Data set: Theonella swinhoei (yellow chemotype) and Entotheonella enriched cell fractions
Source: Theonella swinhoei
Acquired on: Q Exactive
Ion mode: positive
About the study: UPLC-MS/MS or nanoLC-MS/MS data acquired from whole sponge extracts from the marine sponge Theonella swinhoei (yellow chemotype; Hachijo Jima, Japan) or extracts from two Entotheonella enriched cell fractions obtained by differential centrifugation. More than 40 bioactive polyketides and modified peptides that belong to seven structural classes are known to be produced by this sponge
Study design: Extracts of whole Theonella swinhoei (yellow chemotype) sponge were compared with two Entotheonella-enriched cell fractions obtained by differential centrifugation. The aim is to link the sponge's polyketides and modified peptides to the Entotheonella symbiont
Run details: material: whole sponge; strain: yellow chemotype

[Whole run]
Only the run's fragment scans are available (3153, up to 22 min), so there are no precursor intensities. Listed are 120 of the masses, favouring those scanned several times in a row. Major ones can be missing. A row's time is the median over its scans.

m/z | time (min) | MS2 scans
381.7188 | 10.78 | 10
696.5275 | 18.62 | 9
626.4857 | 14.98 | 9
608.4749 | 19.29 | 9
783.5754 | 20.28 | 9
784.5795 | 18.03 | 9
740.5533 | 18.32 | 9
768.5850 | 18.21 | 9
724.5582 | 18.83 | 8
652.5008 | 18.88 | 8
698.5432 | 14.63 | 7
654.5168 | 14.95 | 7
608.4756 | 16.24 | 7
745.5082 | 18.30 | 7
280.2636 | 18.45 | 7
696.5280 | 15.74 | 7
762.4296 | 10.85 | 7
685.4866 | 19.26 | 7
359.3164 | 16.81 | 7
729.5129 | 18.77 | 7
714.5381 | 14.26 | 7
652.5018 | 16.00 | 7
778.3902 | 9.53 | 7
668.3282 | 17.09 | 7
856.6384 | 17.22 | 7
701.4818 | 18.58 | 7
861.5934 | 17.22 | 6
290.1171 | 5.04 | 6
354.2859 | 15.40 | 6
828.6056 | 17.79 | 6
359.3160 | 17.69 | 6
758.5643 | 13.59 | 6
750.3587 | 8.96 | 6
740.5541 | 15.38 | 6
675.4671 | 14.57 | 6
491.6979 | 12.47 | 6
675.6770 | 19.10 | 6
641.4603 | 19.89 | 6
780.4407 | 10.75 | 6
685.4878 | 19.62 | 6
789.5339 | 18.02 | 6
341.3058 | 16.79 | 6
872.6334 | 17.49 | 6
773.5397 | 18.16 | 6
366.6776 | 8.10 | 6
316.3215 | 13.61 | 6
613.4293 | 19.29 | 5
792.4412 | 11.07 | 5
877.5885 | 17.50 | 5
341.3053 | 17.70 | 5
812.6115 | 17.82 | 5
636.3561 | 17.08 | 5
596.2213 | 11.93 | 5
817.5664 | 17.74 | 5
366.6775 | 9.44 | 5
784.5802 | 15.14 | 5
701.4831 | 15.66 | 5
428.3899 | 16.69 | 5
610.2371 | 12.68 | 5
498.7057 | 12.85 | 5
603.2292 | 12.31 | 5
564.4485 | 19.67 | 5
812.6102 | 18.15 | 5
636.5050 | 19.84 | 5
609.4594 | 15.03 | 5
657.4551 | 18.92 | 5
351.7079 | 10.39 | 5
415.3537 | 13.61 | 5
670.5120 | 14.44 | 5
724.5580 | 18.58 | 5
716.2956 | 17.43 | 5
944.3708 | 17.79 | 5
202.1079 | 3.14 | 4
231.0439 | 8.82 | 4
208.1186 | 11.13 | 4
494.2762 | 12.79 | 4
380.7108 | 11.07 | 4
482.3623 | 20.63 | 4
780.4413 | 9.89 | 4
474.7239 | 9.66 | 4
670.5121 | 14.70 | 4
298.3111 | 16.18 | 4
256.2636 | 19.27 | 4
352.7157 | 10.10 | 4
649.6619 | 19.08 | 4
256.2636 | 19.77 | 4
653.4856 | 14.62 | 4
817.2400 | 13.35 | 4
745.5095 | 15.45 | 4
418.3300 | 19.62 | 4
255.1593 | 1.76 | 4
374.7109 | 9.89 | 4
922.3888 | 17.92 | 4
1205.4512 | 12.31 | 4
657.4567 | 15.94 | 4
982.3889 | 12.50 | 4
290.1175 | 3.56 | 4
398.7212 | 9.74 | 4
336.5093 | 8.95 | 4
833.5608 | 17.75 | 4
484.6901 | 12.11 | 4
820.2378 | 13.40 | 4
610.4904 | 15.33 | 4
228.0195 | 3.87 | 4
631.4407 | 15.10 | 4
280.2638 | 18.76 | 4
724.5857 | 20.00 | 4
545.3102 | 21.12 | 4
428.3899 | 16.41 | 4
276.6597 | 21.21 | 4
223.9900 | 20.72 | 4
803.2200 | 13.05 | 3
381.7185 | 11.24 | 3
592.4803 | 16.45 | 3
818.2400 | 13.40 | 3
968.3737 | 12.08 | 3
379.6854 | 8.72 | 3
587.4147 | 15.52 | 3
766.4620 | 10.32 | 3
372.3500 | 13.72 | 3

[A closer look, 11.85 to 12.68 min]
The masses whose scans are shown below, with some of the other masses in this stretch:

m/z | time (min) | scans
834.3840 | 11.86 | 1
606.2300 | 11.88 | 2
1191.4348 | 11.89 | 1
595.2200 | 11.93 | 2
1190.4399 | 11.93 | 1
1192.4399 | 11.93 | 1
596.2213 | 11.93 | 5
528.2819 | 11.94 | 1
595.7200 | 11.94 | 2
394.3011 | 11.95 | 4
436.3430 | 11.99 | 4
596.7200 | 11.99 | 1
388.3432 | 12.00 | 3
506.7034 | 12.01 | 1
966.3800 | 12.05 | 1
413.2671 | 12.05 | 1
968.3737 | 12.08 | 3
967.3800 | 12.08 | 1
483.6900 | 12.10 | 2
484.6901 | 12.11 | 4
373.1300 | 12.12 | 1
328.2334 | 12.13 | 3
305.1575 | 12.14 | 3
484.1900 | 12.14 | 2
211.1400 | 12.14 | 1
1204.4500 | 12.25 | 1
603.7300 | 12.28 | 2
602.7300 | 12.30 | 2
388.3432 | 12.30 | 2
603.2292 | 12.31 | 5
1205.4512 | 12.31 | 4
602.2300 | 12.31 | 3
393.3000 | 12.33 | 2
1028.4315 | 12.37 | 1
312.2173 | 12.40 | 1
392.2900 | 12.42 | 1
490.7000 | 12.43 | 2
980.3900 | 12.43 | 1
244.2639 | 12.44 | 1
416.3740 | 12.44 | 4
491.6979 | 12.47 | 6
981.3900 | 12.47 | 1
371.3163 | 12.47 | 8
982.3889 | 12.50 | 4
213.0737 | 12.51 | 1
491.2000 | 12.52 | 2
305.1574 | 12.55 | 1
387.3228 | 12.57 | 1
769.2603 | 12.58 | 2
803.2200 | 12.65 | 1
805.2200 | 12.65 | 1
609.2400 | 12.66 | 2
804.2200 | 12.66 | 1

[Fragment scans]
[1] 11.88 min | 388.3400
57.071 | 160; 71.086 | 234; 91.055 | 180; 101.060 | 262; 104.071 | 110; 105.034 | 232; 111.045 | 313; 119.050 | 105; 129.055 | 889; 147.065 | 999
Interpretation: By mass alone: 129.055 C6H9O3+, 111.045 C6H7O2+, 104.071 C4H10NO2+, 101.060 C5H9O2+, 91.055 C7H7+, 71.086 C5H11+, 57.071 C4H9+. Often a marker: 91.055 (benzyl or tropylium); isomers are possible. Formula: undetermined. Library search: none.

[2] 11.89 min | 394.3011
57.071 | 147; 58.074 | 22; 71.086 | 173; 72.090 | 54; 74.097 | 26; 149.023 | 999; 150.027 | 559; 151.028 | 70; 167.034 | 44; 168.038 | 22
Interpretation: Composition C22H42NaO4+; not identified further. What was isolated is the M+1 isotope of that ion.

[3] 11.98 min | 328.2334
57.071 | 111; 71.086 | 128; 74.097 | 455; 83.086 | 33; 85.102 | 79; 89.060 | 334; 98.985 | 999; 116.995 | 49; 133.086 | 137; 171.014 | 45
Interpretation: Tentative composition C14H34NO7+.
Assigned peaks: 133.086 C6H13O3+; 89.060 C4H9O2+; 85.102 C6H13+; 71.086 C5H11+; 57.071 C4H9+

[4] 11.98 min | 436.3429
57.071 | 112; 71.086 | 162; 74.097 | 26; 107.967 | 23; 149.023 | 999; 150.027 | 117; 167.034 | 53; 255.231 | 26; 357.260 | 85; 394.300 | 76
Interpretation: Likely formula C26H42O4 ([M+NH4]+, ion C26H46NO4+). Likely class: Benzene and substituted derivatives.
Assigned peaks: 167.034 C8H7O4+; 149.023 C8H5O3+; 71.086 C5H11+; 57.071 C4H9+
Structure candidates for C26H42O4 [M+NH4]+, most likely first: Dinonyl phthalate, CCCCCCCCCOC(=O)c1ccccc1C(=O)OCCCCCCCCC, p=11%; Octyl decyl phthalate, CCCCCCCCCCOC(=O)c1ccccc1C(=O)OCCCCCCCC, p=5%; 1-O-heptyl 2-O-undecyl benzene-1,2-dicarboxylate, CCCCCCCCCCCOC(=O)c1ccccc1C(=O)OCCCCCCC, p=4%; bis(2-ethylheptyl) benzene-1,2-dicarboxylate, CCCCCC(CC)COC(=O)c1ccccc1C(=O)OCC(CC)CCCCC, p=3%; none of these, p=77%

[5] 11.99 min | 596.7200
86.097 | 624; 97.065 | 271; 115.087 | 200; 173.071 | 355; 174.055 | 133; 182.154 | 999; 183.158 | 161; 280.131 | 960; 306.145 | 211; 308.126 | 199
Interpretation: By mass alone: 115.087 C5H11N2O+, 97.065 C6H9O+, 86.097 C5H12N+. Often a marker: 86.097 (leucine or isoleucine immonium); isomers are possible. Formula: undetermined. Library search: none.

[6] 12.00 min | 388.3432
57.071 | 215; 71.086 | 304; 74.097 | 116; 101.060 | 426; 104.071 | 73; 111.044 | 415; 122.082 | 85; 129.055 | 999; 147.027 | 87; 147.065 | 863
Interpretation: [M+NH4]+ of C22H42O4, probably Di(2-ethylhexyl) adipate, CCCCC(CC)COC(=O)CCCCC(=O)OCC(CC)CCCC. Likely class: Fatty Acyls.
Assigned peaks: 147.065 C6H11O4+; 129.055 C6H9O3+; 111.044 C6H7O2+; 101.060 C5H9O2+; 71.086 C5H11+; 57.071 C4H9+ (*CCCC)
Structure candidates for C22H42O4 [M+NH4]+, most likely first: Di(2-ethylhexyl) adipate, CCCCC(CC)COC(=O)CCCCC(=O)OCC(CC)CCCC, p=76%; none of these, p=24%

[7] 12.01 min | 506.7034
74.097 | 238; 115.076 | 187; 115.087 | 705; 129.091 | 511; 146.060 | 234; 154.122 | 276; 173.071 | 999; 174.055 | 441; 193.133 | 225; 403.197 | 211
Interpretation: By mass alone: 129.091 C7H13O2+, 115.087 C5H11N2O+, 115.076 C6H11O2+, 74.097 C4H12N+. Formula: undetermined. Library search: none.

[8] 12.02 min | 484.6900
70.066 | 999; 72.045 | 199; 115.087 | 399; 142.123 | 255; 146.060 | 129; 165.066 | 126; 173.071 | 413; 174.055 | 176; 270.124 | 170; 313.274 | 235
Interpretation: By mass alone: 115.087 C5H11N2O+, 72.045 C3H6NO+, 70.066 C4H8N+. Often a marker: 70.066 (proline immonium); isomers are possible. Formula: undetermined. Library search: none.

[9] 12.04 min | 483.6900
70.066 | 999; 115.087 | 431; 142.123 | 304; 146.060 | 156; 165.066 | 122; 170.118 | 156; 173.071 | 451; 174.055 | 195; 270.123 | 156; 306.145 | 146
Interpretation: By mass alone: 115.087 C5H11N2O+, 70.066 C4H8N+. Often a marker: 70.066 (proline immonium); isomers are possible. Formula: undetermined. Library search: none.

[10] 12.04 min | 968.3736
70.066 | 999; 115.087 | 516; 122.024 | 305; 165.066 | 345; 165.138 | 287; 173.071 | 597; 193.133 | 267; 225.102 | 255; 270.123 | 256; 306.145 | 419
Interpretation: By mass alone: 115.087 C5H11N2O+, 70.066 C4H8N+. Often a marker: 70.066 (proline immonium); isomers are possible. Formula: undetermined. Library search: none.

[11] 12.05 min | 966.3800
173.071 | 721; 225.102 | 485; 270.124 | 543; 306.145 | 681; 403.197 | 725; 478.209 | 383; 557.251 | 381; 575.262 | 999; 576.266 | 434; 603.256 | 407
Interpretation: Formula: undetermined. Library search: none.

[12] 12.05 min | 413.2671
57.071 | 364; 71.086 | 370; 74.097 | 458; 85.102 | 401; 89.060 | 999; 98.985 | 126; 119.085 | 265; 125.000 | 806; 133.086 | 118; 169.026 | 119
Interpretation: Tentative composition C19H42O7P+.
Assigned peaks: 169.026 C4H10O5P+; 133.086 C6H13O3+; 125.000 C2H6O4P+; 119.085 C9H11+; 98.985 H4O4P+; 89.060 C4H9O2+; 85.102 C6H13+; 71.086 C5H11+; 57.071 C4H9+
Structure candidates for C19H41O7P [M+H]+, most likely first: 2-[2-(2-tridecoxyethoxy)ethoxy]ethyl dihydrogen phosphate, CCCCCCCCCCCCCOCCOCCOCCOP(=O)(O)O, p=18%; CC(C)CCCCCCCCCCOCCOCCOCCOP(=O)(O)O, p=6%; CCCCCCCCCCCCCOP(=O)(O)OCCOCCOCCO, p=3%; none of these, p=73%

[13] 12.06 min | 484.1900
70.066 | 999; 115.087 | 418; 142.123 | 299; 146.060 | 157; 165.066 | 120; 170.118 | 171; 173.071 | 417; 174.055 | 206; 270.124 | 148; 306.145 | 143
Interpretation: By mass alone: 115.087 C5H11N2O+, 70.066 C4H8N+. Often a marker: 70.066 (proline immonium); isomers are possible. Formula: undetermined. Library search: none.

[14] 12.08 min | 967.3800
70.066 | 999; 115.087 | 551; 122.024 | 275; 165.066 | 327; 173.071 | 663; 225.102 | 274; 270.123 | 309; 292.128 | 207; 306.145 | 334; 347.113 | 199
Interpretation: By mass alone: 115.087 C5H11N2O+, 70.066 C4H8N+. Often a marker: 70.066 (proline immonium); isomers are possible. Formula: undetermined. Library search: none.

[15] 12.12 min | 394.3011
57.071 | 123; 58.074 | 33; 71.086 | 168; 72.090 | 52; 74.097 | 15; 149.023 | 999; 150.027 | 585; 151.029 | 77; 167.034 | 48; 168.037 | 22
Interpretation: Composition C22H42NaO4+; not identified further. What was isolated is the M+1 isotope of that ion.

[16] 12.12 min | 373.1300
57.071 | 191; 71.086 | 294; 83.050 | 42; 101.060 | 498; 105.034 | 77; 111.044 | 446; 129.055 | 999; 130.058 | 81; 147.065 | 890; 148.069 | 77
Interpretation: By mass alone: 129.055 C6H9O3+, 111.044 C6H7O2+, 101.060 C5H9O2+, 71.086 C5H11+, 57.071 C4H9+. Ranked ion formulas (unconfirmed): C20H21O7+ 0.38. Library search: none.

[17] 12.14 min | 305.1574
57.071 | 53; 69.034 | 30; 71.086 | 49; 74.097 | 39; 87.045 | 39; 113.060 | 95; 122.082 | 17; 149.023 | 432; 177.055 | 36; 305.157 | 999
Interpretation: By mass alone: 113.060 C6H9O2+, 87.045 C4H7O2+, 74.097 C4H12N+, 71.086 C5H11+, 69.034 C4H5O+. Ranked ion formulas (unconfirmed): C12H26NaO7+ 0.13. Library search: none.

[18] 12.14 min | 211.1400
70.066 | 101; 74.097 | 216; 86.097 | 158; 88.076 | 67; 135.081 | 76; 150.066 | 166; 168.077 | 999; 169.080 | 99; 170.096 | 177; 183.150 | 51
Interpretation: Formula: undetermined. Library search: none.

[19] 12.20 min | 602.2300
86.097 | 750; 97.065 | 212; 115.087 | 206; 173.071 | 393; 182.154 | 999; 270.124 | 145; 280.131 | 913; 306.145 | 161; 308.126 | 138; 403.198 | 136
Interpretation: By mass alone: 115.087 C5H11N2O+, 97.065 C6H9O+, 86.097 C5H12N+. Often a marker: 86.097 (leucine or isoleucine immonium); isomers are possible. Ranked ion formulas (unconfirmed): C36H32N3O6+ 0.12. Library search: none.

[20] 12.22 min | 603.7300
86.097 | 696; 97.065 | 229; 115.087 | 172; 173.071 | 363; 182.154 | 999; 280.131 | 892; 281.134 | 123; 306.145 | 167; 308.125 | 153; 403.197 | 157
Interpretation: By mass alone: 115.087 C5H11N2O+, 97.065 C6H9O+, 86.097 C5H12N+. Often a marker: 86.097 (leucine or isoleucine immonium); isomers are possible. Formula: undetermined. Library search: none.

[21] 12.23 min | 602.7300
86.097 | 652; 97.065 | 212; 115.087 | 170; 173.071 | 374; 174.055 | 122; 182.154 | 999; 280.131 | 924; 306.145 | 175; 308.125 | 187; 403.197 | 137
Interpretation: By mass alone: 115.087 C5H11N2O+, 97.065 C6H9O+, 86.097 C5H12N+. Often a marker: 86.097 (leucine or isoleucine immonium); isomers are possible. Formula: undetermined. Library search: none.

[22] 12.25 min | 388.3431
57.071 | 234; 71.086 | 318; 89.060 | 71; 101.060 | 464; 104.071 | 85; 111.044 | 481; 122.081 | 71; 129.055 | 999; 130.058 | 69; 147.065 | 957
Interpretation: [M+NH4]+ of C22H42O4, probably Di(2-ethylhexyl) adipate, CCCCC(CC)COC(=O)CCCCC(=O)OCC(CC)CCCC.
Assigned peaks: 147.065 C6H11O4+; 129.055 C6H9O3+; 111.044 C6H7O2+; 101.060 C5H9O2+; 71.086 C5H11+; 57.071 C4H9+ (*CCCC)
Structure candidates for C22H42O4 [M+NH4]+, most likely first: Di(2-ethylhexyl) adipate, CCCCC(CC)COC(=O)CCCCC(=O)OCC(CC)CCCC, p=77%; none of these, p=23%

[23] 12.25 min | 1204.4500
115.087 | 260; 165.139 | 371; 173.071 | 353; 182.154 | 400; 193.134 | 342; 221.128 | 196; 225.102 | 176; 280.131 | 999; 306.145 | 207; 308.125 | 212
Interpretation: By mass alone: 165.139 C10H17N2+, 115.087 C5H11N2O+. Formula: undetermined. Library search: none.

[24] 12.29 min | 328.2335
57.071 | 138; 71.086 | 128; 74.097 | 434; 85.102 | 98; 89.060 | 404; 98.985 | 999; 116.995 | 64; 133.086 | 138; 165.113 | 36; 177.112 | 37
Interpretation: Tentative composition C14H34NO7+.
Assigned peaks: 133.086 C6H13O3+; 89.060 C4H9O2+; 85.102 C6H13+; 71.086 C5H11+; 57.071 C4H9+

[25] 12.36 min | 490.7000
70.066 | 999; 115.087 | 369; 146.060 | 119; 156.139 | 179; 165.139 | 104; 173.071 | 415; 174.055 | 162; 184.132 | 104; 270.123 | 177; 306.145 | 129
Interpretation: By mass alone: 165.139 C10H17N2+, 156.139 C9H18NO+, 115.087 C5H11N2O+, 70.066 C4H8N+. Often a marker: 70.066 (proline immonium); isomers are possible. Formula: undetermined. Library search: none.

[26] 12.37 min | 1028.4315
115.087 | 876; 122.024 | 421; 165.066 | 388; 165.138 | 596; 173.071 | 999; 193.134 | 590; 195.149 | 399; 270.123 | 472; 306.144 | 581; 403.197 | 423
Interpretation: By mass alone: 115.087 C5H11N2O+. Formula: undetermined. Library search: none.

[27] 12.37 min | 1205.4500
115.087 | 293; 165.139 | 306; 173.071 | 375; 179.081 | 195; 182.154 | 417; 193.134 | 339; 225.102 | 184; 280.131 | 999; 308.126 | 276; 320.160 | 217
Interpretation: By mass alone: 165.139 C10H17N2+, 115.087 C5H11N2O+. Formula: undetermined. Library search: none.

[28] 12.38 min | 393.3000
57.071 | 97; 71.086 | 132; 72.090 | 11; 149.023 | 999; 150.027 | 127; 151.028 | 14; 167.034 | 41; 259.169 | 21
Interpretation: Composition C22H42NaO4+; not identified further.

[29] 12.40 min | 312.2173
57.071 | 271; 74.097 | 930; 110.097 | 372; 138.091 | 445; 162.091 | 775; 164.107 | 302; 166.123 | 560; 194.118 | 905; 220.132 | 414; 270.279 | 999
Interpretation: Tentative composition C17H30NO4+.
Assigned peaks: 194.118 C11H16NO2+; 166.123 C10H16NO+; 164.107 C10H14NO+; 162.091 C10H12NO+; 138.091 C8H12NO+; 110.097 C7H12N+; 74.097 C4H12N+; 57.071 C4H9+

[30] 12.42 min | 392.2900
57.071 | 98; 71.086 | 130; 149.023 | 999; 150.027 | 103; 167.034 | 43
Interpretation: By mass alone: 71.086 C5H11+, 57.071 C4H9+. Formula: undetermined. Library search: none.

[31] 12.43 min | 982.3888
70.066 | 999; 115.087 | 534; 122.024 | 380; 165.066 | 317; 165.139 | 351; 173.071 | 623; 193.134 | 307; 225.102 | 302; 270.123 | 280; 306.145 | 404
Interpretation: By mass alone: 165.139 C10H17N2+, 115.087 C5H11N2O+, 70.066 C4H8N+. Often a marker: 70.066 (proline immonium); isomers are possible. Formula: undetermined. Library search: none.

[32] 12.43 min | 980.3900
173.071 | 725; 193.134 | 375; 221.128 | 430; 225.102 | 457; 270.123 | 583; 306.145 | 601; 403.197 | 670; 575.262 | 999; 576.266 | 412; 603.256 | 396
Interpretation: Formula: undetermined. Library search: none.

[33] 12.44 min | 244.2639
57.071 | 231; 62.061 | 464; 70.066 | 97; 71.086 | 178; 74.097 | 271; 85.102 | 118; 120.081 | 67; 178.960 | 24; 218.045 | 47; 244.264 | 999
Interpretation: Likely formula C15H33NO ([M+H]+, ion C15H34NO+).
Assigned peaks: 244.264 C15H34NO+ (precursor); 85.102 C6H13+; 74.097 C4H12N+; 71.086 C5H11+; 70.066 C4H8N+; 62.061 C2H8NO+; 57.071 C4H9+
Structure candidates for C15H33NO [M+H]+, most likely first: 2-(tridecan-2-ylamino)ethanol, CCCCCCCCCCCC(C)NCCO, p=15%; none of these, p=85%

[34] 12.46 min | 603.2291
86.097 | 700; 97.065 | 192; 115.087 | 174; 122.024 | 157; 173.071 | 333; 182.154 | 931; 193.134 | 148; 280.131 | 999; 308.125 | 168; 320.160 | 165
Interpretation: By mass alone: 115.087 C5H11N2O+, 97.065 C6H9O+, 86.097 C5H12N+. Often a marker: 86.097 (leucine or isoleucine immonium); isomers are possible. Formula: undetermined. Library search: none.

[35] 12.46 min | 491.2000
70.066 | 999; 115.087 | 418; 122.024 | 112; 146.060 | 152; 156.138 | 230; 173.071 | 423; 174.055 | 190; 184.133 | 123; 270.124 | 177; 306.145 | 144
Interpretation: By mass alone: 115.087 C5H11N2O+, 70.066 C4H8N+. Often a marker: 70.066 (proline immonium); isomers are possible. Ranked ion formulas (unconfirmed): C19H31N4O11+ 0.18. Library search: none.

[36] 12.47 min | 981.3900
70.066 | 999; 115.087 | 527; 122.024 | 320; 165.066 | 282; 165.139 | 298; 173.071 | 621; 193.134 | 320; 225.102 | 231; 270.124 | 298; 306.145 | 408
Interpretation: By mass alone: 165.139 C10H17N2+, 115.087 C5H11N2O+, 70.066 C4H8N+. Often a marker: 70.066 (proline immonium); isomers are possible. Formula: undetermined. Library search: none.

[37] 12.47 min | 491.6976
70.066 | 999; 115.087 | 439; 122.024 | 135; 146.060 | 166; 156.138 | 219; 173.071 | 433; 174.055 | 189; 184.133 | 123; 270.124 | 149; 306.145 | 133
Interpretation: By mass alone: 115.087 C5H11N2O+, 70.066 C4H8N+. Often a marker: 70.066 (proline immonium); isomers are possible. Formula: undetermined. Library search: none.

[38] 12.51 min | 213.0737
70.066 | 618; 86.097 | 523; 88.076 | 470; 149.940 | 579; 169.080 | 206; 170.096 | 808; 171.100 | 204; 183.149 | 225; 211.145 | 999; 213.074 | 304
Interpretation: By mass alone: 70.066 C4H8N+. Often a marker: 70.066 (proline immonium); isomers are possible. Formula: undetermined. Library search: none.

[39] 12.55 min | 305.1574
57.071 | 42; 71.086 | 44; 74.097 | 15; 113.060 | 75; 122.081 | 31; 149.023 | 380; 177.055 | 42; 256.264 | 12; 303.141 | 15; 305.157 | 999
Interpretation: By mass alone: 122.081 C4H12NO3+, 113.060 C6H9O2+, 71.086 C5H11+, 57.071 C4H9+. Ranked ion formulas (unconfirmed): C12H26NaO7+ 0.18. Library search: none.

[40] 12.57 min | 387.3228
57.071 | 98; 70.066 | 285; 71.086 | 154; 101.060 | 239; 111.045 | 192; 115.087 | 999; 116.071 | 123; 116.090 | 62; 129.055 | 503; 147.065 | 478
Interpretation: Ranked ion formulas (unconfirmed): C21H43N2O4+ 0.64. If right, neutral C21H42N2O4, [M+H]+. Assuming C21H43N2O4+: fragment formulas: 147.065 C6H11O4+, 129.055 C6H9O3+, 116.071 C5H10NO2+, 115.087 C5H11N2O+, 111.045 C6H7O2+, 101.060 C5H9O2+, 71.086 C5H11+, 70.066 C4H8N+, 57.071 C4H9+. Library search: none.

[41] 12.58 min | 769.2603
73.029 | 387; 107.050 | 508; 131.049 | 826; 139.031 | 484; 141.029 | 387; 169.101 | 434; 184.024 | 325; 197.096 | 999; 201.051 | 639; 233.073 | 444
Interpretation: By mass alone: 169.101 C13H13+, 107.050 C7H7O+, 73.029 C3H5O2+. Formula: undetermined. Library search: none.

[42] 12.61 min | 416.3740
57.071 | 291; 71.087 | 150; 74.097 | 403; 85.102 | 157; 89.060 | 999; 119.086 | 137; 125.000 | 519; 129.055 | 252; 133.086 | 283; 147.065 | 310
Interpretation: Composition C24H50NO4+; not identified further.
Assigned peaks: 147.065 C6H11O4+; 129.055 C6H9O3+; 119.086 C9H11+; 85.102 C6H13+; 71.087 C5H11+; 57.071 C4H9+

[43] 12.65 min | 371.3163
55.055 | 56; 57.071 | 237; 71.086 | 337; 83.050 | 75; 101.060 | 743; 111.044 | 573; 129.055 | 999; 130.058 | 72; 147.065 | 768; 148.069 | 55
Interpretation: C22H42O4, seen as [M+H]+. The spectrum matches Di(2-ethylhexyl) adipate, O=C(CCCCC(=O)OCC(CC)CCCC)OCC(CC)CCCC (MSI level 2).
Assigned peaks: 147.065 C6H11O4+; 129.055 C6H9O3+; 111.044 C6H7O2+; 101.060 C5H9O2+; 83.050 C5H7O+; 71.086 C5H11+; 57.071 C4H9+ (*CCCC); 55.055 C4H7+

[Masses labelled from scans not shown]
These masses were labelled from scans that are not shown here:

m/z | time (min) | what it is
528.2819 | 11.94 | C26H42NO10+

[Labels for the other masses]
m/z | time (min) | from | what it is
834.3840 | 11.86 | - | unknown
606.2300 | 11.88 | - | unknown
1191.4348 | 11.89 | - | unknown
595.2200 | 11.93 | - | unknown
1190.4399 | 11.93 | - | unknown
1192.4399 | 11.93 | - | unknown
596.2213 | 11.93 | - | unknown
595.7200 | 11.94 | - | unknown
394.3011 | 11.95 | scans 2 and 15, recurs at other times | perhaps an isotope peak of C22H42NaO4+ (perhaps background, or a peak's tail)
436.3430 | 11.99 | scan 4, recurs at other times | probably C26H42O4 [M+NH4]+ (perhaps background, or a peak's tail)
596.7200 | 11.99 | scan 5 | unknown
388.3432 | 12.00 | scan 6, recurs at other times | likely Di(2-ethylhexyl) adipate, C22H42O4 [M+NH4]+, usually a lab contaminant (perhaps background, or a peak's tail)
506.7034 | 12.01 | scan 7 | unknown
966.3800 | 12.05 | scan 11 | unknown
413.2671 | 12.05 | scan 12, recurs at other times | tentatively C19H42O7P+ (perhaps background, or a peak's tail)
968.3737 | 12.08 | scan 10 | unknown
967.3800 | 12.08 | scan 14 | unknown
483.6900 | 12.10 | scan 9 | unknown
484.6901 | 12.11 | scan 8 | unknown
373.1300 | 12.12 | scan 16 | unknown
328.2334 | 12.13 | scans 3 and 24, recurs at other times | tentatively C14H34NO7+ (perhaps background, or a peak's tail)
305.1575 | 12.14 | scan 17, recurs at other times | unknown (perhaps background, or a peak's tail)
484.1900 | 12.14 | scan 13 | unknown
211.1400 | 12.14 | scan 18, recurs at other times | unknown (perhaps background, or a peak's tail)
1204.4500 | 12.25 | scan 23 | unknown
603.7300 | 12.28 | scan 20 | unknown
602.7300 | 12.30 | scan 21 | unknown
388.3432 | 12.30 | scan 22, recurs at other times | likely Di(2-ethylhexyl) adipate, C22H42O4 [M+NH4]+, usually a lab contaminant (perhaps background, or a peak's tail)
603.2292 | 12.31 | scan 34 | unknown
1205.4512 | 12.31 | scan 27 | unknown
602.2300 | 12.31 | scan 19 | unknown
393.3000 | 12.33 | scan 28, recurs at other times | probably C22H42NaO4+ (perhaps background, or a peak's tail)
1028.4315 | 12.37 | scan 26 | unknown
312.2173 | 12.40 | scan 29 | tentatively C17H30NO4+
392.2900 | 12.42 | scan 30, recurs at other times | unknown (perhaps background, or a peak's tail)
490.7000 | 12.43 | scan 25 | unknown
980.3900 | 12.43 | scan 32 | unknown
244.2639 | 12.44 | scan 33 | probably C15H33NO [M+H]+
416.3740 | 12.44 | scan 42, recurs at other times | C24H50NO4+ (perhaps background, or a peak's tail)
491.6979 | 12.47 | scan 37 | unknown
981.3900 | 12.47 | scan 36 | unknown
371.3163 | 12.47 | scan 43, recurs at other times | putatively Di(2-ethylhexyl) adipate, C22H42O4 [M+H]+, usually a lab contaminant (perhaps background, or a peak's tail)
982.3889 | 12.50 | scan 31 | unknown
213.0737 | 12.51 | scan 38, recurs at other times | unknown (perhaps background, or a peak's tail)
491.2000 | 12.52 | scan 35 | unknown
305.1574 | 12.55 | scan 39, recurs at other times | unknown (perhaps background, or a peak's tail)
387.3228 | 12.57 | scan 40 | unknown
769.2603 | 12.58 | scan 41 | unknown
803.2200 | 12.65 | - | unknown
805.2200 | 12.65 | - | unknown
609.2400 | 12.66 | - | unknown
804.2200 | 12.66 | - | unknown